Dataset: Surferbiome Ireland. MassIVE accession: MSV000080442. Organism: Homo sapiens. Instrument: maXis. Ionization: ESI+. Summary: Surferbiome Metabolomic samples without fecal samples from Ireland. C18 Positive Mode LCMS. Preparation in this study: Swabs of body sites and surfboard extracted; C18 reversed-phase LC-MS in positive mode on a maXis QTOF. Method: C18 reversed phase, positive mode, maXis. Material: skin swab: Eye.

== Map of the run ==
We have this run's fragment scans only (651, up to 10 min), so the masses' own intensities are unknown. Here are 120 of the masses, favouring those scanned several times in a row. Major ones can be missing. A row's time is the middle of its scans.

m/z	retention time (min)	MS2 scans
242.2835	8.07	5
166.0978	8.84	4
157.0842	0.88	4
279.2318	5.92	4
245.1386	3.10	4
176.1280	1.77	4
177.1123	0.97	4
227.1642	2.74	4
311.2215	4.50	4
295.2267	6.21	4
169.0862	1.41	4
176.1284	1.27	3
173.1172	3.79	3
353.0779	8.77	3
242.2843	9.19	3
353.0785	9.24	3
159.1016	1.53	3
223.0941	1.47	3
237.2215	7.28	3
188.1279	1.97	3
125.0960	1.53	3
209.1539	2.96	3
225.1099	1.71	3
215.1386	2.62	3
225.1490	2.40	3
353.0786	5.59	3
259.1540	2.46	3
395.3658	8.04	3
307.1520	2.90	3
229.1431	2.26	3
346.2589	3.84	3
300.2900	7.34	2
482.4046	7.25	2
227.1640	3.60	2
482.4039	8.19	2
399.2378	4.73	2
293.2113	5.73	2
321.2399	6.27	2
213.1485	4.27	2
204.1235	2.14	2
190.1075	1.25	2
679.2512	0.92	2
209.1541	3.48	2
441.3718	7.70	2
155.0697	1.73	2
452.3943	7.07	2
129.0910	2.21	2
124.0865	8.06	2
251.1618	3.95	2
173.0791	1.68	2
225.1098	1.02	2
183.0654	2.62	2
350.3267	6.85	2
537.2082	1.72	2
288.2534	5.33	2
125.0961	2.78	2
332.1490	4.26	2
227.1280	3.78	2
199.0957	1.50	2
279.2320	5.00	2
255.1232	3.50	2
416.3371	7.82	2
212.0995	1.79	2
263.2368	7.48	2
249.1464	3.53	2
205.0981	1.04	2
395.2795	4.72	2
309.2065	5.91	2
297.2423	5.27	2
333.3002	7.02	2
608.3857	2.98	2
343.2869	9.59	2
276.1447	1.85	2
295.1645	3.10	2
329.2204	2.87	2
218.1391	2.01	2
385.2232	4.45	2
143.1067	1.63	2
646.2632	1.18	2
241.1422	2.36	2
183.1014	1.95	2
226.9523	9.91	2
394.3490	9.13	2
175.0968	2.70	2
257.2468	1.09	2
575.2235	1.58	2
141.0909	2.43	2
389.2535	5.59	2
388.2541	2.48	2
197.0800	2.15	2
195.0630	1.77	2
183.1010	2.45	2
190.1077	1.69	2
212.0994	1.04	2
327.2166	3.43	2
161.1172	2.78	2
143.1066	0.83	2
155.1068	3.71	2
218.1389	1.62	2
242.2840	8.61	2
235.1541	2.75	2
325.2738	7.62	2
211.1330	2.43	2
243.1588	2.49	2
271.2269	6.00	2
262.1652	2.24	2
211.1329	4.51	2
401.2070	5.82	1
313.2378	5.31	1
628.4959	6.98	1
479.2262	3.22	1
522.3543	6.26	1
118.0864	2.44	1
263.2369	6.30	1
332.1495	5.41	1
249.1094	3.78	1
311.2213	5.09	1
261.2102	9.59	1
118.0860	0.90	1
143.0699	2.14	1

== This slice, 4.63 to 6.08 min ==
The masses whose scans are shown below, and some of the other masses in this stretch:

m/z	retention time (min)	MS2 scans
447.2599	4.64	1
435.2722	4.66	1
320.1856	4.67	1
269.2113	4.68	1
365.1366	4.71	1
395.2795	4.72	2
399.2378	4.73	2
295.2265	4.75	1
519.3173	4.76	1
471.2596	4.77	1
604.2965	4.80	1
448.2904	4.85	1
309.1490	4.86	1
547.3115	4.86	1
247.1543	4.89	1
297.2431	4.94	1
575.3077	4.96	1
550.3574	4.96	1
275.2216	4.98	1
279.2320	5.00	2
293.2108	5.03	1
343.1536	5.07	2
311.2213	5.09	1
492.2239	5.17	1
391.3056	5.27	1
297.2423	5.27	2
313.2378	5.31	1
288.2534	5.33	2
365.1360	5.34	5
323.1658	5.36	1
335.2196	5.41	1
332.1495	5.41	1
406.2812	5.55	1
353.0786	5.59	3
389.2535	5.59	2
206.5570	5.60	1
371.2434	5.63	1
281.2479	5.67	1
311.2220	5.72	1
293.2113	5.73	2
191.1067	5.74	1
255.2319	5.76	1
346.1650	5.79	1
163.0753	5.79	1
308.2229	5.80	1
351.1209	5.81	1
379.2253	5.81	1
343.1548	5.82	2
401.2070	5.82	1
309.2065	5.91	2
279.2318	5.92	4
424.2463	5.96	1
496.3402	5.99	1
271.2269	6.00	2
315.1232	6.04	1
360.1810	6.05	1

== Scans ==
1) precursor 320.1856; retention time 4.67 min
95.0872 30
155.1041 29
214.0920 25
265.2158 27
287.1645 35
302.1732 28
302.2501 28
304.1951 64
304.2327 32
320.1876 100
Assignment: Tentative composition C18H26NO4+. This scan alone may not settle the call. Some main peaks are unassigned, so the spectrum may be mixed.

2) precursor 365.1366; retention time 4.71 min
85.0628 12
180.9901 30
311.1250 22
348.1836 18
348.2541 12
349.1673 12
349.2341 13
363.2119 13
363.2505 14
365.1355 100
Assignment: Tentative composition C20H22NaO5+.

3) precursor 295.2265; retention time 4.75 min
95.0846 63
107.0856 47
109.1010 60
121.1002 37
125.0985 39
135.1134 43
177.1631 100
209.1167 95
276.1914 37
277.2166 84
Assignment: Composition C18H31O3+; not identified further.

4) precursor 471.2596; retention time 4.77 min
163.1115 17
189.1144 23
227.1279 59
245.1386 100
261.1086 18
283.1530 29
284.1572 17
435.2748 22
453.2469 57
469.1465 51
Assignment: Tentative composition C24H39O9+.
Fragment ions:
  163.1115 C11H15O+
  227.1279 C12H19O4+
  245.1386 C12H21O5+
  283.1530 C15H23O5+ (C9H16O4 lost)
  453.2469 C24H37O8+ (H2O lost)

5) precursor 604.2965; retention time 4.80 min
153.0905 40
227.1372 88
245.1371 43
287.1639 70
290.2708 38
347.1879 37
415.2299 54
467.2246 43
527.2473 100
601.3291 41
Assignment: Tentative composition C28H46NO13+. Another ion of the same compound would help confirm this.

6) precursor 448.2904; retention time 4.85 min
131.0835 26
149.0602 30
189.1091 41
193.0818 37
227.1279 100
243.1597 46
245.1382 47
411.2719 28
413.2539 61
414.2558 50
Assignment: Losses from the precursor: H2O + NH3 to 413.2539.

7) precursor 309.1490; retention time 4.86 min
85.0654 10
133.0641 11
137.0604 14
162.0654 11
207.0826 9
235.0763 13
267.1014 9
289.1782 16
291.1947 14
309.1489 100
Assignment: Tentative composition C20H21O3+.

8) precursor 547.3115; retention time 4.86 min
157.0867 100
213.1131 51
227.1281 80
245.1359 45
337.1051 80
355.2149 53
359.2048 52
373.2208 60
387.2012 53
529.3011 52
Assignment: Losses from the precursor: H2O to 529.3011. Fragments with one fitting formula: 157.0867 C8H13O3+.

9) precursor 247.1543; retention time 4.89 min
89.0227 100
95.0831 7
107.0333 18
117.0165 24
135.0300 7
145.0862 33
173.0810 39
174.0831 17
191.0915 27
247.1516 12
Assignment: Likely formula C12H22O5 ([M+H]+, ion C12H23O5+). This scan alone may not settle the call.
Fragment ions:
  89.0227 C3H5O3+ (C9H18O2 lost)
  107.0333 C3H7O4+ (C9H16O lost)
  145.0862 C7H13O3+ (C5H10O2 lost)
  173.0810 C8H13O4+ (C4H10O lost)
  191.0915 C8H15O5+ (C4H8 lost)
  247.1516 C12H23O5+ precursor
Chance of each structure for C12H22O5 [M+H]+:
  dibutyl (s)-malate, CCCCOC(=O)CC(O)C(=O)OCCCC, p=0.17
  none of these, p=0.83

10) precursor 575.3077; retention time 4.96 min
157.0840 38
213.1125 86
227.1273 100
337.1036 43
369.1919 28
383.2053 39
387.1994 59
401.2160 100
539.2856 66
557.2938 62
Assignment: Tentative composition C28H47O12+.
Fragment ions:
  213.1125 C11H17O4+
  227.1273 C12H19O4+
  369.1919 C19H29O7+
  383.2053 C20H31O7+ (C8H16O5 lost)
  387.1994 C19H31O8+ (C9H16O4 lost)
  401.2160 C20H33O8+ (C8H14O4 lost)
  539.2856 C28H43O10+ (2 H2O lost)
  557.2938 C28H45O11+ (H2O lost)

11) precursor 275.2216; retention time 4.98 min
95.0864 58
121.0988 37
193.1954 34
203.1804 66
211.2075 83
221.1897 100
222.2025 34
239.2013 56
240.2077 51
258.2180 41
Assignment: Tentative composition C15H31O4+.

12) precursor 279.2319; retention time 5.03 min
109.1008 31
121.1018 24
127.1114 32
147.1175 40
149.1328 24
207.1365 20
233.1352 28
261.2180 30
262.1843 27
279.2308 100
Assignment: Composition C18H31O2+; not identified further.

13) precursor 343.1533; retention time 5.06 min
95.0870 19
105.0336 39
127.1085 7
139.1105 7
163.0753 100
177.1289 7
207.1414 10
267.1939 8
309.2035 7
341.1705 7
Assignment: Likely Di(propylene glycol) dibenzoate, CC(COCC(C)OC(=O)c1ccccc1)OC(=O)c1ccccc1 or a close isomer (C20H22O5, [M+H]+).
Fragment ions:
  105.0336 C7H5O+
  163.0753 C10H11O2+ (C10H12O3 lost)
Chance of each structure for C20H22O5 [M+H]+:
  Di(propylene glycol) dibenzoate, CC(COCC(C)OC(=O)c1ccccc1)OC(=O)c1ccccc1, p=0.43
  2-(2-benzoyloxypropoxy)propyl benzoate, CC(COC(=O)c1ccccc1)OCC(C)OC(=O)c1ccccc1, p=0.05
  3-(3-benzoyloxypropoxy)propyl benzoate, O=C(OCCCOCCCOC(=O)c1ccccc1)c1ccccc1, p=0.04
  none of these, p=0.48

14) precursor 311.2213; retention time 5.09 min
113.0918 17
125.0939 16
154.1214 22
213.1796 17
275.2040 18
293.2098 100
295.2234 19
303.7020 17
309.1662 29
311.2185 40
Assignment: Composition C18H31O4+; not identified further. This scan alone may not settle the call. Some main peaks are unassigned, so the spectrum may be mixed.

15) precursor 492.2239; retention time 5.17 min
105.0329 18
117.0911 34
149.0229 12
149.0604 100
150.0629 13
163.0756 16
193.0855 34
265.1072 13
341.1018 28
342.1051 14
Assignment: Likely formula C25H30O9 ([M+NH4]+, ion C25H34NO9+). This scan alone may not settle the call.
Fragment ions:
  105.0329 C7H5O+
  117.0911 C6H13O2+
  149.0229 C8H5O3+
  149.0604 C9H9O2+
  163.0756 C10H11O2+
  193.0855 C11H13O3+
  265.1072 C14H17O5+

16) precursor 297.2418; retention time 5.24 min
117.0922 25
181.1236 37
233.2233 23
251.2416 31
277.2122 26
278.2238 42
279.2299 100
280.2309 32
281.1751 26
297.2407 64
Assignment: Composition C18H33O3+; not identified further. This scan alone may not settle the call.

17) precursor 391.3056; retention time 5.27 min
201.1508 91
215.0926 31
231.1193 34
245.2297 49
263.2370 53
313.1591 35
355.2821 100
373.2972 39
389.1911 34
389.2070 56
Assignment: Tentative composition C21H43O6+. Some main peaks are unassigned, so the spectrum may be mixed.

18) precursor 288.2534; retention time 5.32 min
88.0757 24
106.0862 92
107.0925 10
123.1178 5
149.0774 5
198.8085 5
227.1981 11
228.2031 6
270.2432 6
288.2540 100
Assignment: [M+H]+ of C16H33NO3; a weak lead is Lauryl diethanolamide, CCCCCCCCCCCC(=O)N(CCO)CCO or something close to it.
Fragment ions:
  88.0757 C4H10NO+
  106.0862 C4H12NO2+ (C12H22O lost)
  123.1178 C9H15+
  270.2432 C16H32NO2+ (H2O lost)
  288.2540 C16H34NO3+ precursor

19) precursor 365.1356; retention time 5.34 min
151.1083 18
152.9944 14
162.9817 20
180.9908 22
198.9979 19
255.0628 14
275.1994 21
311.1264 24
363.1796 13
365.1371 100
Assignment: Tentative composition C20H22NaO5+. This scan alone may not settle the call.

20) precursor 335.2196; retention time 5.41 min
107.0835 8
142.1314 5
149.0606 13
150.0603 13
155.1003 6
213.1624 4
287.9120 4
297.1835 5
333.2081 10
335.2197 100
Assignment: Composition C18H32NaO4+; not identified further. Another ion of the same compound would help confirm this.

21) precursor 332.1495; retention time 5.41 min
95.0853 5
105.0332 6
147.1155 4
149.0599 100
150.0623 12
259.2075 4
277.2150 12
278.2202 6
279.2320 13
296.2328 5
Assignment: Tentative composition C18H22NO5+.
Fragment ions:
  95.0853 C7H11+
  105.0332 C7H5O+
  149.0599 C9H9O2+ (C9H13NO3 lost)

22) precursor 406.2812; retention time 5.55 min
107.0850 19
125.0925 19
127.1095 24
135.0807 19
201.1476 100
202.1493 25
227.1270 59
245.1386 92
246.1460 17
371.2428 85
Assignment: Tentative composition C20H40NO7+.
Fragment ions:
  107.0850 C8H11+
  135.0807 C9H11O+
  201.1476 C11H21O3+
  245.1386 C12H21O5+ (C8H19NO2 lost)
  371.2428 C20H35O6+ (H2O + NH3 lost)

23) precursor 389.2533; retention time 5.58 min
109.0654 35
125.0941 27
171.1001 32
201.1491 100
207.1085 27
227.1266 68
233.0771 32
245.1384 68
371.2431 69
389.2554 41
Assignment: Composition C20H37O7+; not identified further. This scan alone may not settle the call.

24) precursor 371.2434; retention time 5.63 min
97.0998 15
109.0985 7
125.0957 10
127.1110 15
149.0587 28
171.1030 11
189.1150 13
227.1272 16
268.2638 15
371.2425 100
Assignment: Tentative composition C20H35O6+.

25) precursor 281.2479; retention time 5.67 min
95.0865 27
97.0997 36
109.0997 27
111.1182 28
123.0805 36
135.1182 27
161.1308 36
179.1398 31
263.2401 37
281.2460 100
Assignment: Composition C18H33O2+; not identified further. This scan alone may not settle the call.

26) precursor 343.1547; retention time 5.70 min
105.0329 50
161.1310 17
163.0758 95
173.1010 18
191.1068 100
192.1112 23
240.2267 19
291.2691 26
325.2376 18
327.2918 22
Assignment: Likely formula C20H22O5 ([M+H]+, ion C20H23O5+). Some main peaks are unassigned, so the spectrum may be mixed.

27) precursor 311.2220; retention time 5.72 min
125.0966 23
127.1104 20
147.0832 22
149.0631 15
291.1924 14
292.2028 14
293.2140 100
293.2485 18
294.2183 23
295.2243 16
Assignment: Composition C18H31O4+; not identified further. This scan alone may not settle the call.

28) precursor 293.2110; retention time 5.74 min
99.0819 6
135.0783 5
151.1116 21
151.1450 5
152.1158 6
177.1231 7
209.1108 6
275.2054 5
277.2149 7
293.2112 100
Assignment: Tentative composition C18H29O3+.

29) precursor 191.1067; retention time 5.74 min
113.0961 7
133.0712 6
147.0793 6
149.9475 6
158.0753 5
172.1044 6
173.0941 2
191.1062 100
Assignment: Composition C12H15O2+; not identified further.

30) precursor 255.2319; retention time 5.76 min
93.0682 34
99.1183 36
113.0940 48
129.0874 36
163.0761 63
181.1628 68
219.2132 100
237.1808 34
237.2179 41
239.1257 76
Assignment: Composition C16H31O2+; not identified further. Some main peaks are unassigned, so the spectrum may be mixed.

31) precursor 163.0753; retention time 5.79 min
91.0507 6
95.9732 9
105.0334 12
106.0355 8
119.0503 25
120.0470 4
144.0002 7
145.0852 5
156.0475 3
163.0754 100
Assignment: Likely formula C10H10O2 ([M+H]+, ion C10H11O2+).

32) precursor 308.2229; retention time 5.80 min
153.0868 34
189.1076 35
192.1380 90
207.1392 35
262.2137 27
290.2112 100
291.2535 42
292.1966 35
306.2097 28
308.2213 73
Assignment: Likely formula C18H29NO3 ([M+H]+, ion C18H30NO3+).

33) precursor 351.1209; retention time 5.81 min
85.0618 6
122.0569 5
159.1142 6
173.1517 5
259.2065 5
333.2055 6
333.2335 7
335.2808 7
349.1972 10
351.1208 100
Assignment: Composition C19H20NaO5+; not identified further. Another ion of the same compound would help confirm this.

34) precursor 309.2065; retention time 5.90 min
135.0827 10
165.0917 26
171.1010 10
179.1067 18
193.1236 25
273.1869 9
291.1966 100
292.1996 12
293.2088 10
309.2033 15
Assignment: A weak lead: FA 18:4;O2, C18H28O4, [M+H]+.
Fragment ions:
  165.0917 C10H13O2+ (C8H16O2 lost)
  171.1010 C9H15O3+ (C9H14O lost)
  179.1067 C11H15O2+ (C7H14O2 lost)
  193.1236 C12H17O2+ (C6H12O2 lost)
  291.1966 C18H27O3+ (H2O lost)
  309.2033 C18H29O4+ precursor

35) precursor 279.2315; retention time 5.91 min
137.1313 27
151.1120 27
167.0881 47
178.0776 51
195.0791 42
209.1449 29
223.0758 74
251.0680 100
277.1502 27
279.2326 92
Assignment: Tentative composition C18H31O2+. This scan alone may not settle the call. Some main peaks are unassigned, so the spectrum may be mixed.

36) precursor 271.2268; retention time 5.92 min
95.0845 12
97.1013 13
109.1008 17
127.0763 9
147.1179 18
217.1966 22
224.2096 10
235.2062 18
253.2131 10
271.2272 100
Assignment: Composition C16H31O3+; not identified further.

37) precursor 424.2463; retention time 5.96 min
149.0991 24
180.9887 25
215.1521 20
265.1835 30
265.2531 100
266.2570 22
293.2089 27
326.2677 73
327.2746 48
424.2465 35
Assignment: Tentative composition C19H39NO7P+. This scan alone may not settle the call.

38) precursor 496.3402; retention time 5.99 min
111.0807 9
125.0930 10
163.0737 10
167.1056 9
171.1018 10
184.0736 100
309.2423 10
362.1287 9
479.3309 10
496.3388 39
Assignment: Tentative composition C24H51NO7P+.
Fragment ions:
  111.0807 C7H11O+
  171.1018 C9H15O3+
  184.0736 C5H15NO4P+
  496.3388 C24H51NO7P+ precursor

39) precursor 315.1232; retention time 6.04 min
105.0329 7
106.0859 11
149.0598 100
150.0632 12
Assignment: Likely Diethylene glycol dibenzoate, O=C(OCCOCCOC(=O)c1ccccc1)c1ccccc1 or a close isomer (C18H18O5, [M+H]+).
Fragment ions:
  105.0329 C7H5O+
  149.0598 C9H9O2+ (C9H10O3 lost)
Chance of each structure for C18H18O5 [M+H]+:
  Diethylene glycol dibenzoate, O=C(OCCOCCOC(=O)c1ccccc1)c1ccccc1, p=0.43
  none of these, p=0.57

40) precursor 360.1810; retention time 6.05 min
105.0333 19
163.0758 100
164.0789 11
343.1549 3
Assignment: [M+NH4]+ of C20H22O5; best candidate, uncertain: Di(propylene glycol) dibenzoate, CC(COCC(C)OC(=O)c1ccccc1)OC(=O)c1ccccc1.
Fragment ions:
  105.0333 C7H5O+
  163.0758 C10H11O2+ (C10H15NO3 lost)
Chance of each structure for C20H22O5 [M+NH4]+:
  Di(propylene glycol) dibenzoate, CC(COCC(C)OC(=O)c1ccccc1)OC(=O)c1ccccc1, p=0.63
  2-(2-benzoyloxypropoxy)propyl benzoate, CC(COC(=O)c1ccccc1)OCC(C)OC(=O)c1ccccc1, p=0.14
  2-(1-benzoyloxypropan-2-yloxy)propyl benzoate, CC(COC(=O)c1ccccc1)OC(C)COC(=O)c1ccccc1, p=0.06
  3-(3-benzoyloxypropoxy)propyl benzoate, O=C(OCCCOCCCOC(=O)c1ccccc1)c1ccccc1, p=0.04
  none of these, p=0.13

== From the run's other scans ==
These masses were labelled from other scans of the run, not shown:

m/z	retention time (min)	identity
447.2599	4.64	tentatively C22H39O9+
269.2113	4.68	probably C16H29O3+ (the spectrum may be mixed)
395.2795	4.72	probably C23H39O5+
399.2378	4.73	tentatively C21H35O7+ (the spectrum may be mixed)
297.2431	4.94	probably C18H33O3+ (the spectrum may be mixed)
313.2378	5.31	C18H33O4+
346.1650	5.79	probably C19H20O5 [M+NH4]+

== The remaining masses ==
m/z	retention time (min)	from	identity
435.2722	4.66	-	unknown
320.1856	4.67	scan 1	tentatively C18H26NO4+ (the spectrum may be mixed)
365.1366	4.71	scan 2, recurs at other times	tentatively C20H22NaO5+ (perhaps background, or a peak's tail)
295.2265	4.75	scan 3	probably C18H31O3+
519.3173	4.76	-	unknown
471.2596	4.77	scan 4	tentatively C24H39O9+
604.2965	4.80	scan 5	tentatively C28H46NO13+
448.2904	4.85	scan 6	unknown
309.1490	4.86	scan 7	tentatively C20H21O3+
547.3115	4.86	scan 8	unknown
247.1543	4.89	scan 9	probably C12H22O5 [M+H]+
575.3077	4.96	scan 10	tentatively C28H47O12+
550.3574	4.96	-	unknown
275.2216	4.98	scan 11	tentatively C15H31O4+
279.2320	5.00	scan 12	probably C18H31O2+
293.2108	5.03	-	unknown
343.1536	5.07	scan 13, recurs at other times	likely Di(propylene glycol) dibenzoate or an isomer, C20H22O5 [M+H]+, usually a lab contaminant (perhaps background, or a peak's tail)
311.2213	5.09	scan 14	probably C18H31O4+ (the spectrum may be mixed)
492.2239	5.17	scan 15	probably C25H30O9 [M+NH4]+
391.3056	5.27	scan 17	tentatively C21H43O6+ (the spectrum may be mixed)
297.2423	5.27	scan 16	probably C18H33O3+
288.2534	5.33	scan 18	tentatively Lauryl diethanolamide or an isomer, C16H33NO3 [M+H]+, usually a lab contaminant
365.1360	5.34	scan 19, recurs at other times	tentatively C20H22NaO5+ (perhaps background, or a peak's tail)
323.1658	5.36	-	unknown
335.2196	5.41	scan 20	probably C18H32NaO4+
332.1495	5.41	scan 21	tentatively C18H22NO5+
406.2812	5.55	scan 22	tentatively C20H40NO7+
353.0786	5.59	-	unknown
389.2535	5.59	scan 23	probably C20H37O7+
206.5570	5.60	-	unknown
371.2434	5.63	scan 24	tentatively C20H35O6+
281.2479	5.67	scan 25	probably C18H33O2+
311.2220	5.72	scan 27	probably C18H31O4+
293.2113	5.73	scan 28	tentatively C18H29O3+
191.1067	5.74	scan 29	probably C12H15O2+
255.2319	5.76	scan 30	probably C16H31O2+ (the spectrum may be mixed)
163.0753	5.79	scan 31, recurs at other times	probably C10H10O2 [M+H]+ (perhaps background, or a peak's tail)
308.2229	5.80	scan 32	probably C18H29NO3 [M+H]+
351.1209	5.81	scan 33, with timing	probably [M+Na]+ of the molecule that gives 346.1650 (C19H20O5)
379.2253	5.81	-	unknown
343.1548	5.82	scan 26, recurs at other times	probably C20H22O5 [M+H]+ (the spectrum may be mixed) (perhaps background, or a peak's tail)
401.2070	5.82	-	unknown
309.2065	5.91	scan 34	tentatively FA 18:4;O2, C18H28O4 [M+H]+
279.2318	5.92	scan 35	tentatively C18H31O2+ (the spectrum may be mixed)
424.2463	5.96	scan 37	tentatively C19H39NO7P+
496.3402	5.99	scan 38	tentatively C24H51NO7P+
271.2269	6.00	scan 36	probably C16H31O3+
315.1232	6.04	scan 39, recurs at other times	likely Diethylene glycol dibenzoate or an isomer, C18H18O5 [M+H]+, usually a lab contaminant (perhaps background, or a peak's tail)
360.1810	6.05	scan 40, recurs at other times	tentatively Di(propylene glycol) dibenzoate, C20H22O5 [M+NH4]+, usually a lab contaminant (perhaps background, or a peak's tail)

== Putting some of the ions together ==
- At 5.79 min, 2 masses probably come from one molecule, C19H20O5: 346.1650 [M+NH4]+ and 351.1209 [M+Na]+.